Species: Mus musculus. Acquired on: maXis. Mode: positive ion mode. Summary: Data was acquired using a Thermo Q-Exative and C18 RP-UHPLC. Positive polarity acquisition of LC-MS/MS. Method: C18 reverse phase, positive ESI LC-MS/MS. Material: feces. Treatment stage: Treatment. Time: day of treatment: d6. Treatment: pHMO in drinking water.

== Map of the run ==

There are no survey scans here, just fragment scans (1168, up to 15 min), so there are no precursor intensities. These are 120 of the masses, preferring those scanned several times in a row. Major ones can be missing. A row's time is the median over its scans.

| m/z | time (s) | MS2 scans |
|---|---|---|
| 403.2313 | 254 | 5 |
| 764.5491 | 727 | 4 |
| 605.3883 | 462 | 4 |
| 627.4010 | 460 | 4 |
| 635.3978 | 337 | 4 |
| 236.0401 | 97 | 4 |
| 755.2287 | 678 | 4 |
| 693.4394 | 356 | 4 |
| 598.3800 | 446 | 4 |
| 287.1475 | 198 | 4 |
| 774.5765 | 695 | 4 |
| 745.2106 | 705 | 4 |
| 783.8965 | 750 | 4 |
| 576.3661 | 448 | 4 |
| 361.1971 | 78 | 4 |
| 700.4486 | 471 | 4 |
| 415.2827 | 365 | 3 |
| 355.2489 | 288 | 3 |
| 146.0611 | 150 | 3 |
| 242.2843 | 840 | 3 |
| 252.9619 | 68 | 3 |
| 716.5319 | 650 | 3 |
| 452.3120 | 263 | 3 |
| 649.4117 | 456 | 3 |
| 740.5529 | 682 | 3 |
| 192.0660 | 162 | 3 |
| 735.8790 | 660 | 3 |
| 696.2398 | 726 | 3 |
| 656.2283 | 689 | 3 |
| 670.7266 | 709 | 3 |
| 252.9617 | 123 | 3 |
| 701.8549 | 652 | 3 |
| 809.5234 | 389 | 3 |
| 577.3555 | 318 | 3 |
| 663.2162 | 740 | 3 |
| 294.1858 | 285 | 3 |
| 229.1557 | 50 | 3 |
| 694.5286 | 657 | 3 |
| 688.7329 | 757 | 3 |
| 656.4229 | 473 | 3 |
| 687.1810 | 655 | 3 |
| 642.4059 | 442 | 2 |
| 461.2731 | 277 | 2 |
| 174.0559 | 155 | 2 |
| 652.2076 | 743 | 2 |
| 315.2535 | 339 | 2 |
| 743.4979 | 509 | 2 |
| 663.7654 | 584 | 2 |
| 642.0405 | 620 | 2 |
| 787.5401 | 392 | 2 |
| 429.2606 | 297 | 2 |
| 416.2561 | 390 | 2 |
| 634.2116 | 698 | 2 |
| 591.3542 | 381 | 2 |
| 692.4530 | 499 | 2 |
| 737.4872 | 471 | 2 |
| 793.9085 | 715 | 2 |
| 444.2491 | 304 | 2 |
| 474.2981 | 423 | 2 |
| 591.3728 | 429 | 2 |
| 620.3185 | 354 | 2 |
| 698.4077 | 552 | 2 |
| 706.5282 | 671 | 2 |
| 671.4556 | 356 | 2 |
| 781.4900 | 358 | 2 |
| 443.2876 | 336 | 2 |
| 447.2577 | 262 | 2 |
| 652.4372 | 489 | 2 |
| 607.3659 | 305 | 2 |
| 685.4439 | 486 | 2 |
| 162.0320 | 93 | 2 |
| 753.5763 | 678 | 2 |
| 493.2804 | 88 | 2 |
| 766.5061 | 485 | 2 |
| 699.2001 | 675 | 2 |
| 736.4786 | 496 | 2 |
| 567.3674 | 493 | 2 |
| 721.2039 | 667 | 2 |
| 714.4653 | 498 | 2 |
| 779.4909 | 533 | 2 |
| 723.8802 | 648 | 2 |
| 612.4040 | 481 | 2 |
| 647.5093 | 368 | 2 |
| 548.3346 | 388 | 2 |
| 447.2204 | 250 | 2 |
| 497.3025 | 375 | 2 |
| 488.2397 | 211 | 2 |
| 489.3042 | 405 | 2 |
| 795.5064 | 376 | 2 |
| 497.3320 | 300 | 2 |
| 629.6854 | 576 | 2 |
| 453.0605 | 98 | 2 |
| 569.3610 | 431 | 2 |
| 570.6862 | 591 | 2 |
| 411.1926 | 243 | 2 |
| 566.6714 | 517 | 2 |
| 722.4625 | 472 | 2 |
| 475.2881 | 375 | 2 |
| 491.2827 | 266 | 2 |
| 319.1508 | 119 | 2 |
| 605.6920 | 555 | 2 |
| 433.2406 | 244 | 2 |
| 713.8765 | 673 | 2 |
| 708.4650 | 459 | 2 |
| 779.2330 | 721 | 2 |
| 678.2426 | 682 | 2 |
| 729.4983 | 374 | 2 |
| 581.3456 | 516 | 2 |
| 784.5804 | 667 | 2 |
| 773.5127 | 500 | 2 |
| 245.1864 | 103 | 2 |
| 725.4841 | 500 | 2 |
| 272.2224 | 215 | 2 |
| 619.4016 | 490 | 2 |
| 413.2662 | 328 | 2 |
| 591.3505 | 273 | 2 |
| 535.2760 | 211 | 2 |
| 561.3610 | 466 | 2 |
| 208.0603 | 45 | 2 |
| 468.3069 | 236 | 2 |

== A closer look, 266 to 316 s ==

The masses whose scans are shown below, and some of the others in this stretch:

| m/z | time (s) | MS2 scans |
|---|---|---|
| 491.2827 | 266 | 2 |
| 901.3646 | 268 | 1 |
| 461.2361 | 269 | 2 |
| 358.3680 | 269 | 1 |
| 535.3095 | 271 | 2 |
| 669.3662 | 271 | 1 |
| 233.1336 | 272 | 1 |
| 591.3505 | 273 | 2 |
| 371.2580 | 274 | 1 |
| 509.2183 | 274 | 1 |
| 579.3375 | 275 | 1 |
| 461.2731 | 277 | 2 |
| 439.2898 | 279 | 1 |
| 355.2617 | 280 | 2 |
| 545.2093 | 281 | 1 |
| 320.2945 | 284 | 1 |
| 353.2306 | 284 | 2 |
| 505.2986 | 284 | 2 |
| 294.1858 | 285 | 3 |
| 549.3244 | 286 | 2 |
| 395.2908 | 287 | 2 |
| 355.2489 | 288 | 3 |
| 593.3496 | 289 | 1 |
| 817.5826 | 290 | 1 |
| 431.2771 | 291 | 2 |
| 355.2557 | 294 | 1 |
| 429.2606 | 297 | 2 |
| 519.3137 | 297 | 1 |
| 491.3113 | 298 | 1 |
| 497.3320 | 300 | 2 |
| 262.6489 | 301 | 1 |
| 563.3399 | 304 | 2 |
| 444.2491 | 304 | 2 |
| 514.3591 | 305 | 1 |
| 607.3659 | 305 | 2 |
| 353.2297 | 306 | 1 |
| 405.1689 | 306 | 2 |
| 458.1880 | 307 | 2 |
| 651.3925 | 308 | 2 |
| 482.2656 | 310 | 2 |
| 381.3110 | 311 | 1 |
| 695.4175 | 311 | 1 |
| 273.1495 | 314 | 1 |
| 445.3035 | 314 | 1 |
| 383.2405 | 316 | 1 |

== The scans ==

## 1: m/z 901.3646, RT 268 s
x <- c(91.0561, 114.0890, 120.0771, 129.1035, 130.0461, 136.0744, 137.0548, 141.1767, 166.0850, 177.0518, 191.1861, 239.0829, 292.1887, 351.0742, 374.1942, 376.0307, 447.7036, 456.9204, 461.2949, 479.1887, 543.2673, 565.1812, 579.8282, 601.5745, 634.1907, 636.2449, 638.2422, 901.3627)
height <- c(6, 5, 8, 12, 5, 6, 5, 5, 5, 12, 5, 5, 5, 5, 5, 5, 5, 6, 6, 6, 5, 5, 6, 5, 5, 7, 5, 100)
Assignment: Best ion formula, uncertain: C48H54N4NaO12+. This ion alone may not settle the call.
Fragment ions: 120.0771 C3H10N3O2+; 129.1035 C6H13N2O+; 136.0744 C6H11NNaO+; 137.0548 C3H9N2O4+; 166.0850 C7H13NNaO2+; 191.1861 C8H23N4O+; 901.3627 precursor

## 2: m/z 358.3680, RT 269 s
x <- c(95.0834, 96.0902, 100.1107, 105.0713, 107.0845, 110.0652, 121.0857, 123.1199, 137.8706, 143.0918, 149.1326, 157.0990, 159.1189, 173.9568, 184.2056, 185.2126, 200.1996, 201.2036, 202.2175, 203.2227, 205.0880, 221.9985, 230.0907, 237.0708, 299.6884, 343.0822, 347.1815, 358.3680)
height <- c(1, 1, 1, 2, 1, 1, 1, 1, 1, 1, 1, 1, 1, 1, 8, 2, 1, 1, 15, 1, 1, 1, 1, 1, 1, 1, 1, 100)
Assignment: Best ion formula, uncertain: C22H48NO2+.
Fragment ions: 107.0845 C8H11+; 149.1326 C11H17+; 184.2056 C12H26N+; 202.2175 C12H28NO+; 358.3680 precursor

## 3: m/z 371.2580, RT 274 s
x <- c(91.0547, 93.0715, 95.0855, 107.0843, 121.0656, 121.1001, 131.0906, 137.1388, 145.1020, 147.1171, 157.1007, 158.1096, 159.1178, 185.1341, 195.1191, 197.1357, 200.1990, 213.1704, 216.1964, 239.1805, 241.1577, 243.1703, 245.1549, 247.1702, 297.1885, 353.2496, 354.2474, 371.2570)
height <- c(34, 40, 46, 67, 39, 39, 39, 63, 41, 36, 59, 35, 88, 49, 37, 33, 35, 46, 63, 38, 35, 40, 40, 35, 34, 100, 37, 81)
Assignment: Composition C24H35O3+; not identified further.

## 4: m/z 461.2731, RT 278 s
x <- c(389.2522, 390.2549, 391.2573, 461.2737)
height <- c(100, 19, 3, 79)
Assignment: Likely formula C21H42O9 ([M+Na]+, ion C21H42NaO9+).
Structure candidates for C21H42O9 [M+Na]+, most likely first: CC(O)COC(C)COC(C)COC(C)COC(C)COC(C)COCCC(=O)O 24%; CC(O)COC(C)COC(C)COC(C)COC(C)COC(C)COC(C)C(=O)O (in silico) 11%; other 65%

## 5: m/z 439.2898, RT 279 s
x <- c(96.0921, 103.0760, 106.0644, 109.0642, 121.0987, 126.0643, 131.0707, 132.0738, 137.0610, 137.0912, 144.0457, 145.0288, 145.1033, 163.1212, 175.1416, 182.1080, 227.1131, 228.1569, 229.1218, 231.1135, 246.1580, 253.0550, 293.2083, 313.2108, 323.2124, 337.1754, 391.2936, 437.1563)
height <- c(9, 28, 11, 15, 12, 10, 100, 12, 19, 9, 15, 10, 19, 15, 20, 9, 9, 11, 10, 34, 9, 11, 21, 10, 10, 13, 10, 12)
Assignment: Comes out with scan 4, and the two masses fit one molecule, C21H42O9, as [M+Na]+ there and [M+H]+ here. That would make the ion C21H43O9+.

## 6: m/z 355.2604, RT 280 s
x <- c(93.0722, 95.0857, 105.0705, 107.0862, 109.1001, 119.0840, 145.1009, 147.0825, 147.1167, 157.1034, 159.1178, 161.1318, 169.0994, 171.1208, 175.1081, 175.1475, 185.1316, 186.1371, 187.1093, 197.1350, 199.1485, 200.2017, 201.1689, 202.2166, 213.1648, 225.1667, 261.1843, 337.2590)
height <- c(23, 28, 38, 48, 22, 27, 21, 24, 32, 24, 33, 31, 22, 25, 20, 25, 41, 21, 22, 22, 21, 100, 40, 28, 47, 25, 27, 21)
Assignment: Best ion formula, uncertain: C22H36NaO2+.
Fragment ions: 95.0857 C7H11+; 105.0705 C8H9+; 107.0862 C8H11+; 145.1009 C11H13+; 147.1167 C11H15+; 159.1178 C12H15+; 187.1093 C11H16NaO+; 199.1485 C15H19+; 213.1648 C16H21+

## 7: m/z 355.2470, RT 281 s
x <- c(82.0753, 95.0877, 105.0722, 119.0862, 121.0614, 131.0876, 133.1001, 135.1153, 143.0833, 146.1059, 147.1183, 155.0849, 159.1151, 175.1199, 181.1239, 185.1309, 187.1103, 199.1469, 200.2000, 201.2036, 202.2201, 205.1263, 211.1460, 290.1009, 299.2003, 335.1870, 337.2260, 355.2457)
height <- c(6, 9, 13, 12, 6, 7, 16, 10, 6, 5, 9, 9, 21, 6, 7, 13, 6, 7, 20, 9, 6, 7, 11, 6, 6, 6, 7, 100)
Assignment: Composition C20H35O5+; not identified further. This scan alone may not settle the call.

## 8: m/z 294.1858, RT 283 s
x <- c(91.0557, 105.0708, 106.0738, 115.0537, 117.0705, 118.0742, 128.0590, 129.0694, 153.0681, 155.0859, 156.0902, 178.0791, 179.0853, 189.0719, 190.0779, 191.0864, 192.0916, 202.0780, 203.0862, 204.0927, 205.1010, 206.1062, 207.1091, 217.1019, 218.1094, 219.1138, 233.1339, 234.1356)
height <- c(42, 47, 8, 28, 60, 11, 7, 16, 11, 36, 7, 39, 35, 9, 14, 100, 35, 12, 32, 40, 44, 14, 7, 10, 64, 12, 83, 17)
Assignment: Composition C20H24NO+; not identified further. Class: Dibenzocycloheptenes.
Fragment ions: 91.0557 C7H7+; 105.0708 C8H9+; 115.0537 C9H7+; 117.0705 C9H9+; 129.0694 C10H9+; 155.0859 C12H11+; 179.0853 C14H11+; 191.0864 C15H11+; 205.1010 C16H13+; 217.1019 C17H13+; 233.1339 C18H17+

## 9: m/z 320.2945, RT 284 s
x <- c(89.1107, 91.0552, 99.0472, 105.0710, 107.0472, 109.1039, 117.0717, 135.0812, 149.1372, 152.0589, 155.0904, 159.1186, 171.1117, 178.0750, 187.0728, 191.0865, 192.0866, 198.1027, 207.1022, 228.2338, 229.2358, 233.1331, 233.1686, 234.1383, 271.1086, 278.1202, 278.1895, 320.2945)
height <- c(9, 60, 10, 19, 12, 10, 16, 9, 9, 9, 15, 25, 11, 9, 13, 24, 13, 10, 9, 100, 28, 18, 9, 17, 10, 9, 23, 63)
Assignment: Best ion formula, uncertain: C21H38NO+.

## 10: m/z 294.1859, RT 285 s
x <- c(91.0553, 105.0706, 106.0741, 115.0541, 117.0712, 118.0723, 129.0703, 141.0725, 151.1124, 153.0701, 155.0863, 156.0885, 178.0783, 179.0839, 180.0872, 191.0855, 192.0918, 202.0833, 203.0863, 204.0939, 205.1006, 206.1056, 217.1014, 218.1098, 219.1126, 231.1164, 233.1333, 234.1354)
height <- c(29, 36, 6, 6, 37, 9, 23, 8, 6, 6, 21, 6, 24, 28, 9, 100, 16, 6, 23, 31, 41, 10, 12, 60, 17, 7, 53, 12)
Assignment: Composition C20H24NO+; not identified further. Class: Dibenzocycloheptenes.
Fragment ions: 91.0553 C7H7+; 105.0706 C8H9+; 115.0541 C9H7+; 117.0712 C9H9+; 129.0703 C10H9+; 151.1124 C10H15O+; 153.0701 C12H9+; 155.0863 C12H11+; 191.0855 C15H11+; 205.1006 C16H13+; 217.1014 C17H13+; 231.1164 C18H15+; 233.1333 C18H17+

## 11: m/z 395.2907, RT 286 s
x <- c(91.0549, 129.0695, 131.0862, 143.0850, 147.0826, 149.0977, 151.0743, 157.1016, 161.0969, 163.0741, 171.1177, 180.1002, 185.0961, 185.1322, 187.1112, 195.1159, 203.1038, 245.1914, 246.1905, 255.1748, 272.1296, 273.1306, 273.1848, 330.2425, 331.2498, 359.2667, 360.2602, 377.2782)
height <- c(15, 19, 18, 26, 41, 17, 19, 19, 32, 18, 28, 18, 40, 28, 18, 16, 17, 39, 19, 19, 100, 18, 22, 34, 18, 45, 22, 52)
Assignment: Mass differences fit H2O to 377.2782. Fragments with one fitting formula: 171.1177 C13H15+, 157.1016 C12H13+, 149.0977 C10H13O+, 131.0862 C10H11+, 91.0549 C7H7+. Commonly read as 91.0549 (benzyl or tropylium), though other structures fit.

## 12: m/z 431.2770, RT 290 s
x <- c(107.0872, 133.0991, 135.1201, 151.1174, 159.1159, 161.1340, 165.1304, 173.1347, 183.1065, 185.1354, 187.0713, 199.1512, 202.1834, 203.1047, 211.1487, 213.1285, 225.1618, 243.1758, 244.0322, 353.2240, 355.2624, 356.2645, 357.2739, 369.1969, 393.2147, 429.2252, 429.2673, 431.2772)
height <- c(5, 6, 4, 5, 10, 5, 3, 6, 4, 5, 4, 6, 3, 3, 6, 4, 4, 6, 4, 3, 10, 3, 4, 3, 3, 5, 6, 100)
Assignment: Best ion formula, uncertain: C24H40NaO5+.

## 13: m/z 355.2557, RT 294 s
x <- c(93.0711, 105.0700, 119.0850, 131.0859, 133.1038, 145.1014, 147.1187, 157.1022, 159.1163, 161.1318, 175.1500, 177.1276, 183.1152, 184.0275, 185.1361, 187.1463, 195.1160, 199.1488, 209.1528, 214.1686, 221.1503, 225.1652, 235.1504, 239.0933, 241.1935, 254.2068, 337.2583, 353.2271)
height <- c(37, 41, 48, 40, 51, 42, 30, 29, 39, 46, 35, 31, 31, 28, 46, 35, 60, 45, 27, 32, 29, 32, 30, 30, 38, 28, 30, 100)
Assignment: Fragments with one fitting formula: 145.1014 C11H13+, 131.0859 C10H11+, 105.0700 C8H9+, 93.0711 C7H9+.

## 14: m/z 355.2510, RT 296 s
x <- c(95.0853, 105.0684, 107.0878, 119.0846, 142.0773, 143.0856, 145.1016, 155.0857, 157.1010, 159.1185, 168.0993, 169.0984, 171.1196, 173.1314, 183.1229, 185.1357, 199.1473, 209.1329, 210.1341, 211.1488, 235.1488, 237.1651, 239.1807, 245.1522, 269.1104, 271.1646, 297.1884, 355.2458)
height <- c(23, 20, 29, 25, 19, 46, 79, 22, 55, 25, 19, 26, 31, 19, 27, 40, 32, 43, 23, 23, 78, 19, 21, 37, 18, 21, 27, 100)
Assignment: Fragments with one fitting formula: 155.0857 C12H11+, 145.1016 C11H13+, 143.0856 C11H11+. Tentative formulas, best first: C19H36N2O2P+ 0.19.

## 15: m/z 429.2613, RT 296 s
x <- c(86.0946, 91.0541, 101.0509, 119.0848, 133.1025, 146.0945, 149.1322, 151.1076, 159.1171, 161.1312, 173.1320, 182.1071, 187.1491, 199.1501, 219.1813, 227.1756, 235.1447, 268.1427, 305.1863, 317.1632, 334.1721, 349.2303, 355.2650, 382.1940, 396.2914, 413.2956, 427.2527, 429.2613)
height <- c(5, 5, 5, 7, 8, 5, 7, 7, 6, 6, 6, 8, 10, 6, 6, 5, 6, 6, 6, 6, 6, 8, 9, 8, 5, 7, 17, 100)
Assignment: Fragments with one fitting formula: 159.1171 C12H15+, 151.1076 C5H15N2O3+, 133.1025 C10H13+, 91.0541 C7H7+. Commonly read as 91.0541 (benzyl or tropylium), though other structures fit.

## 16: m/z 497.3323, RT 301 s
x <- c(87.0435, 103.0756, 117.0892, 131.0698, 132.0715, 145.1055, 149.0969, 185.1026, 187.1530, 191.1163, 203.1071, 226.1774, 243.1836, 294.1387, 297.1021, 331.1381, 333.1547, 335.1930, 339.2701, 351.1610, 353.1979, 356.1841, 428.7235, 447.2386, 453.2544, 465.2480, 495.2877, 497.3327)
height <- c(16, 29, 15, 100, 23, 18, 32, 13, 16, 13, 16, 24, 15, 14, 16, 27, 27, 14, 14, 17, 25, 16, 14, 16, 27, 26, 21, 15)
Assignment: Best ion formula, uncertain: C24H49O10+. This ion alone may not settle the call. Some main peaks are unassigned, so the spectrum may be mixed.

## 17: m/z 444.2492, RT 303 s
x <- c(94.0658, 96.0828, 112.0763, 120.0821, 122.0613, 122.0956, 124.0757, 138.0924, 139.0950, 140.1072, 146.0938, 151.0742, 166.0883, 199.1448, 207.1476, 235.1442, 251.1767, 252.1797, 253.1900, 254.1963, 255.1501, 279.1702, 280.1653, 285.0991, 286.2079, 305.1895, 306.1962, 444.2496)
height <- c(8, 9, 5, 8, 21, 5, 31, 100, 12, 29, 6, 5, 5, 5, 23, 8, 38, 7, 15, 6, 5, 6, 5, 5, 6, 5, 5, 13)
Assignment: Fragments with one fitting formula: 138.0924 C8H12NO+, 122.0613 C7H8NO+, 120.0821 C8H10N+, 94.0658 C6H8N+.

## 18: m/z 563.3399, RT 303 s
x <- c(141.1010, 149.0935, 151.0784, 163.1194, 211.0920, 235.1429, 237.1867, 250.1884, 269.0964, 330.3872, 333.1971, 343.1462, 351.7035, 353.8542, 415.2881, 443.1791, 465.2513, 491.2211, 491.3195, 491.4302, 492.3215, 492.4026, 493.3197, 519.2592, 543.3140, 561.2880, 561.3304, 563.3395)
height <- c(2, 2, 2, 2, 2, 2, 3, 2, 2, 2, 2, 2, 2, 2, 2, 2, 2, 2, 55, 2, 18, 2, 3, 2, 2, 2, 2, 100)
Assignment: Best ion formula, uncertain: C27H48N4NaO7+. This scan alone may not settle the call.
Fragment ions: 237.1867 C15H25O2+; 491.3195 C24H44N4NaO5+; 563.3395 precursor

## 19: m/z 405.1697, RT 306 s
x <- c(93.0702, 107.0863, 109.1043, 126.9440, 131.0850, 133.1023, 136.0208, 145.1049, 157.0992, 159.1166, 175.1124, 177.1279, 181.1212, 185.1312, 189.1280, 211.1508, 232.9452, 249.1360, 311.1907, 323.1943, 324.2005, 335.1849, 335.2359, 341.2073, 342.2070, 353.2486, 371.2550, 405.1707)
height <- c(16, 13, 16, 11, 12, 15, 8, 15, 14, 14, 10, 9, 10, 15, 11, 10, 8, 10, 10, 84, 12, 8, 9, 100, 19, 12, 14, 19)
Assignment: Fragments with one fitting formula: 133.1023 C10H13+, 107.0863 C8H11+, 93.0702 C7H9+.

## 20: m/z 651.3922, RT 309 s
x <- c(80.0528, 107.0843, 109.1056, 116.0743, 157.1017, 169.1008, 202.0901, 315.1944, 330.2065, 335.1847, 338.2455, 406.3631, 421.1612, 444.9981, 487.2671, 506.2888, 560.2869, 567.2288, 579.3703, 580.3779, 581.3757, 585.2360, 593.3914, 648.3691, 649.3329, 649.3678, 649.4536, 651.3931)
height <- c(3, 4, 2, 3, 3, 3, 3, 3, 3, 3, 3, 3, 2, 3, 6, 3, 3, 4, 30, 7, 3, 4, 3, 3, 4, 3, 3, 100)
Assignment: Fragments with one fitting formula: 157.1017 C12H13+.

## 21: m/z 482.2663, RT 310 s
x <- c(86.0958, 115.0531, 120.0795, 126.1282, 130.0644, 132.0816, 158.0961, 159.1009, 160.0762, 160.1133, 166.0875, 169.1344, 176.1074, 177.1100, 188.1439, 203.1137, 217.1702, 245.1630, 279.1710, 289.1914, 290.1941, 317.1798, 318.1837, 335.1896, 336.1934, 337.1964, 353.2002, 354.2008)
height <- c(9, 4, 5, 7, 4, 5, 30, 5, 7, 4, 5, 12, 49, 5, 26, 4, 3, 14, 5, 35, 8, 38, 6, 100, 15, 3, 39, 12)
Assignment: Fragments with one fitting formula: 126.1282 C8H16N+, 86.0958 C5H12N+. Tentative formulas, best first: C27H36N3O5+ 0.11.

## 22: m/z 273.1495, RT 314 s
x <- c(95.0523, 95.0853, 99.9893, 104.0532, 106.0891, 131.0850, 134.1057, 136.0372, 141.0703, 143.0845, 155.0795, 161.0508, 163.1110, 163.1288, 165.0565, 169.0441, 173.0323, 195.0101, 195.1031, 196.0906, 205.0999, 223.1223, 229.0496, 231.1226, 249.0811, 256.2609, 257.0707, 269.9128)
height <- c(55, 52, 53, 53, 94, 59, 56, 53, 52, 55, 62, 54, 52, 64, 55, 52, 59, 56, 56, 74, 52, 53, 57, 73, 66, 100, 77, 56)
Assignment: Best ion formula, uncertain: C17H21O3+. This scan alone may not settle the call. Some main peaks are unassigned, so the spectrum may be mixed.

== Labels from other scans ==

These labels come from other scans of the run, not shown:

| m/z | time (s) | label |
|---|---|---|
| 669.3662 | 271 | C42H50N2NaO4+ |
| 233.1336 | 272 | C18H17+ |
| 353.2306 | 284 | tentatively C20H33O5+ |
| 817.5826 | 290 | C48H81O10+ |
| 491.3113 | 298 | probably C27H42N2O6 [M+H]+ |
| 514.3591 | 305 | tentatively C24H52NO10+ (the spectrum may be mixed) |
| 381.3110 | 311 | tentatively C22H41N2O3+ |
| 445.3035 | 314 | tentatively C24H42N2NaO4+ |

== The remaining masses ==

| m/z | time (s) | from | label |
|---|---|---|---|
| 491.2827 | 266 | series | probably a PEG-type polymer or detergent, one of a series 44.026 Da apart in neutral mass |
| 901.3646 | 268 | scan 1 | tentatively C48H54N4NaO12+ |
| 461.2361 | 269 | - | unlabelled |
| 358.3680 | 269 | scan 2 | tentatively C22H48NO2+ |
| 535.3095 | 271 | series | probably a PEG-type polymer or detergent, one of a series 44.026 Da apart in neutral mass |
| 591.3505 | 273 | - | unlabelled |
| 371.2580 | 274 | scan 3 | probably C24H35O3+ |
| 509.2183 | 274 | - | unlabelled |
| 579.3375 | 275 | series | probably a PEG-type polymer or detergent, one of a series 44.026 Da apart in neutral mass |
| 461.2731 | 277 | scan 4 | probably C21H42O9 [M+Na]+ |
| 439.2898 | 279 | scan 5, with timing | probably [M+H]+ of the molecule that gives 461.2731 (C21H42O9) |
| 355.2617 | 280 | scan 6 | tentatively C22H36NaO2+ |
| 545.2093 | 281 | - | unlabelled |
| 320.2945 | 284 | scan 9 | tentatively C21H38NO+ |
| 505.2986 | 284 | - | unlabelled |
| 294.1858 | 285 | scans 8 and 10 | C20H24NO+ |
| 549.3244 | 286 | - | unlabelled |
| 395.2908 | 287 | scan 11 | unlabelled |
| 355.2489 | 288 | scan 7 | probably C20H35O5+ |
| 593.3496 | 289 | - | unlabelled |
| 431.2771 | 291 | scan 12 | tentatively C24H40NaO5+ |
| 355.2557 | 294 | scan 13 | unlabelled |
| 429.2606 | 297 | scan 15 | unlabelled |
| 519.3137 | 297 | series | probably a PEG-type polymer or detergent, one of a series 44.026 Da apart in neutral mass |
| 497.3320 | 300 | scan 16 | tentatively C24H49O10+ (the spectrum may be mixed) |
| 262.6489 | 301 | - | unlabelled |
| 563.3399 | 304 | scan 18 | tentatively C27H48N4NaO7+ |
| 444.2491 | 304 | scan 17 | unlabelled |
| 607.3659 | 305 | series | probably a PEG-type polymer or detergent, one of a series 44.026 Da apart in neutral mass |
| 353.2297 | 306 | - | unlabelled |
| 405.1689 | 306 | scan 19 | unlabelled |
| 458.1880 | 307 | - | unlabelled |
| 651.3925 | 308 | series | probably a PEG-type polymer or detergent, one of a series 44.026 Da apart in neutral mass |
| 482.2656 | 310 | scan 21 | unlabelled |
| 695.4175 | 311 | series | probably a PEG-type polymer or detergent, one of a series 44.026 Da apart in neutral mass |
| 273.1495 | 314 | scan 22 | tentatively C17H21O3+ (the spectrum may be mixed) |
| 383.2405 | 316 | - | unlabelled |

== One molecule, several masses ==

- At 277 s, 2 masses probably come from one molecule, C21H42O9: 461.2731 [M+Na]+ and 439.2898 [M+H]+.